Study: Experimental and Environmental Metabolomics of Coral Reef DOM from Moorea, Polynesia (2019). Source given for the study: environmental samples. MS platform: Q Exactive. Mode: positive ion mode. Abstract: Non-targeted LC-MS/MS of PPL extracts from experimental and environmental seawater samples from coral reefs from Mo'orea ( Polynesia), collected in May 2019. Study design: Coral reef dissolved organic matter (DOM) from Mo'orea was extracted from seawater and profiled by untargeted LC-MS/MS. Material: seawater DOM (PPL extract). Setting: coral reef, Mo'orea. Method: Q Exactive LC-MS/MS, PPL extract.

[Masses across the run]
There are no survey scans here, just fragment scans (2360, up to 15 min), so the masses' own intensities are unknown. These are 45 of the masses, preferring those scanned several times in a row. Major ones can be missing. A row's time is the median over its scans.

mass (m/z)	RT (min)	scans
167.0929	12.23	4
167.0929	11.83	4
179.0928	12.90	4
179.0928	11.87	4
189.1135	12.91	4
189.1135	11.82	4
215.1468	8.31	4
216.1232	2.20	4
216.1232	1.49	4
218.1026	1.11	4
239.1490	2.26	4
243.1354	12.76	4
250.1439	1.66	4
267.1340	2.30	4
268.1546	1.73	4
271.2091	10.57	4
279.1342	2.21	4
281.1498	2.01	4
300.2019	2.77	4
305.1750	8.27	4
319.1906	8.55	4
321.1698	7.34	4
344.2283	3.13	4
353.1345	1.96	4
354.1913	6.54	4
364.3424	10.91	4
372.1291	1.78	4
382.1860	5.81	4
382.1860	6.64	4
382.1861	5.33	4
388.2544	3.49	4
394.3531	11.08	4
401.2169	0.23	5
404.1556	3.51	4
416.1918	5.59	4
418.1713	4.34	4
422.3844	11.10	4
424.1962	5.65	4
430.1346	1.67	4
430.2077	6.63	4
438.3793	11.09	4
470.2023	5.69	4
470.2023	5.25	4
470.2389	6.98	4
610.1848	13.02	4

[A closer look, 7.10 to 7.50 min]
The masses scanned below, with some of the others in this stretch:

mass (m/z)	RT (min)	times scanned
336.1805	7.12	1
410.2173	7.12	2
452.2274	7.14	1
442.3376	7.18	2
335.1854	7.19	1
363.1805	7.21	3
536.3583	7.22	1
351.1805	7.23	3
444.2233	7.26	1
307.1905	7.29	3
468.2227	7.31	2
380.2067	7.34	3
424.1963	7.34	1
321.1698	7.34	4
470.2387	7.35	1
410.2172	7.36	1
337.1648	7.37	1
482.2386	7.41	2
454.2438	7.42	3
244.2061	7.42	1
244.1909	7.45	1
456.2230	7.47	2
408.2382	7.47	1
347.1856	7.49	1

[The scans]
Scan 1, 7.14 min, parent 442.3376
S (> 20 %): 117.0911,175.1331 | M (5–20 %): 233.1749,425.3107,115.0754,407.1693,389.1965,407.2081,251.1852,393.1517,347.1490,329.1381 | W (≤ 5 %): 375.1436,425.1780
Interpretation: [M+NH4]+ of C21H44O8, probably PPG (7), CC(O)COC(C)COC(C)COC(C)COC(C)COC(C)COC(C)CO. Estimated probability 0.71.
Ranked candidates for C21H44O8 [M+NH4]+:
PPG (7), CC(O)COC(C)COC(C)COC(C)COC(C)COC(C)COC(C)CO, p=0.71
CC(O)COCC(C)OCC(C)OCC(C)OCC(C)OCC(C)OCC(C)O, p=0.04
other, p=0.25
Annotated peaks:
115.0754 = C6H11O2+
117.0911 = C6H13O2+
175.1331 = C9H19O3+
233.1749 = C12H25O4+
251.1852 = C12H27O5+
425.3107 = C21H45O8+

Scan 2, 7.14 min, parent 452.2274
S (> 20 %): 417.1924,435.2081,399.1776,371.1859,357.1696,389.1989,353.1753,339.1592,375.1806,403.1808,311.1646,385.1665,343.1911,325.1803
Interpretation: Ion C23H34NO8+, likely [M+NH4]+ of C23H30O8; structure open. Estimated probability 0.97.
Annotated peaks:
311.1646 = C20H23O3+
325.1803 = C21H25O3+
339.1592 = C21H23O4+
343.1911 = C21H27O4+
353.1753 = C22H25O4+
357.1696 = C21H25O5+
371.1859 = C22H27O5+
375.1806 = C21H27O6+

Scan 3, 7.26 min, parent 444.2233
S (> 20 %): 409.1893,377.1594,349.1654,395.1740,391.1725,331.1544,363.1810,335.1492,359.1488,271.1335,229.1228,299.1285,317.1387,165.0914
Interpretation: Ion C21H34NO9+, likely [M+NH4]+ of C21H30O9; structure open. Estimated probability 0.91.
Annotated peaks:
165.0914 = C10H13O2+
229.1228 = C15H17O2+
299.1285 = C18H19O4+
317.1387 = C18H21O5+
331.1544 = C19H23O5+
335.1492 = C18H23O6+
349.1654 = C19H25O6+
359.1488 = C20H23O6+
363.1810 = C20H27O6+
377.1594 = C20H25O7+

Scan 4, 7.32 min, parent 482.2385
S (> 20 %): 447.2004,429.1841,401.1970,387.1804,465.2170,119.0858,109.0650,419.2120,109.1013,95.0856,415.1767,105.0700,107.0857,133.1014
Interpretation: Ion C24H36NO9+, likely [M+NH4]+ of C24H32O9; structure open. Estimated probability 0.95.
Annotated peaks:
95.0856 = C7H11+
105.0700 = C8H9+
107.0857 = C8H11+
109.0650 = C7H9O+
109.1013 = C8H13+
119.0858 = C9H11+
133.1014 = C10H13+
387.1804 = C22H27O6+
401.1970 = C23H29O6+
415.1767 = C23H27O7+

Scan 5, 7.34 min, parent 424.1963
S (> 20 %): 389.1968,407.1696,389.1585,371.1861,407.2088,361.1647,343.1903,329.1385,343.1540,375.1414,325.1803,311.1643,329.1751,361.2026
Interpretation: Ion C21H30NO8+, likely [M+NH4]+ of C21H26O8; structure open. Estimated probability 0.90.
Annotated peaks:
311.1643 = C20H23O3+
329.1385 = C19H21O5+
329.1751 = C20H25O4+
343.1540 = C20H23O5+
361.1647 = C20H25O6+
407.1696 = C21H27O8+

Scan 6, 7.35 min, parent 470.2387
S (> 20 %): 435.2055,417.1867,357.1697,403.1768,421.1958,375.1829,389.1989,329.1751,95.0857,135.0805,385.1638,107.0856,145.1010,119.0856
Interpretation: Composition C23H36NO9+; not identified further. Estimated probability 1.00.
Annotated peaks:
95.0857 = C7H11+
107.0856 = C8H11+
119.0856 = C9H11+
135.0805 = C9H11O+
145.1010 = C11H13+
329.1751 = C20H25O4+
357.1697 = C21H25O5+
385.1638 = C22H25O6+

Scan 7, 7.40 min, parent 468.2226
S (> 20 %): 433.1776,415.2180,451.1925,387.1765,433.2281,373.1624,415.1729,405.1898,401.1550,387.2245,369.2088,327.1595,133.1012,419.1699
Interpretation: Ion C23H34NO9+, likely [M+NH4]+ of C23H30O9; structure open. Estimated probability 0.96.
Annotated peaks:
133.1012 = C10H13+
327.1595 = C20H23O4+
419.1699 = C22H27O8+

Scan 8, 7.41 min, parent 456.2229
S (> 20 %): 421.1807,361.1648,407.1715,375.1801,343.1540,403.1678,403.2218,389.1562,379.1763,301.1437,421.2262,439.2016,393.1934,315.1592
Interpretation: Composition C22H34NO9+; not identified further. Estimated probability 1.00.
Annotated peaks:
315.1592 = C19H23O4+
343.1540 = C20H23O5+
361.1648 = C20H25O6+
375.1801 = C21H27O6+
379.1763 = C20H27O7+
407.1715 = C21H27O8+

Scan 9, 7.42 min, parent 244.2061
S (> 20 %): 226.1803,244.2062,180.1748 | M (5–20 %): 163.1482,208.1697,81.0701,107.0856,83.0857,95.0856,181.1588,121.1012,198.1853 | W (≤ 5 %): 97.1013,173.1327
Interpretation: Composition C17H26N+; not identified further. A better scan would help confirm this. Much of the strong signal is not assigned to this ion.

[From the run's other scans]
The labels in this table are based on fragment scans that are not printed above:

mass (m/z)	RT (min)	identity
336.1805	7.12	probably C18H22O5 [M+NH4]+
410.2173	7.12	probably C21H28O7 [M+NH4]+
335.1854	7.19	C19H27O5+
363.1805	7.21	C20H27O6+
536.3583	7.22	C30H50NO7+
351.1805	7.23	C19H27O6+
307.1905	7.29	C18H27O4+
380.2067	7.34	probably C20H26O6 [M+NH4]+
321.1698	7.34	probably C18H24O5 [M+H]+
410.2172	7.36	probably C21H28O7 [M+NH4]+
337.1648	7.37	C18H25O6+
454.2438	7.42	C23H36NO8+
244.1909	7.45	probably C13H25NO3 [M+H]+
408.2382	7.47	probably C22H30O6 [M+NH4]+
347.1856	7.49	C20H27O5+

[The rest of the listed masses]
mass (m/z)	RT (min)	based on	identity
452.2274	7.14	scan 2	probably C23H30O8 [M+NH4]+
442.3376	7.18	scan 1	likely PPG (7), C21H44O8 [M+NH4]+, usually a lab contaminant
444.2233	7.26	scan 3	probably C21H30O9 [M+NH4]+
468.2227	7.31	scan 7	probably C23H30O9 [M+NH4]+
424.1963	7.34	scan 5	probably C21H26O8 [M+NH4]+
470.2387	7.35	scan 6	C23H36NO9+
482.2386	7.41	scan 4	probably C24H32O9 [M+NH4]+
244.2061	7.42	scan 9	probably C17H26N+ (the spectrum may be mixed)
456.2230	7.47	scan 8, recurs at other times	C22H34NO9+ (perhaps background, or a peak's tail)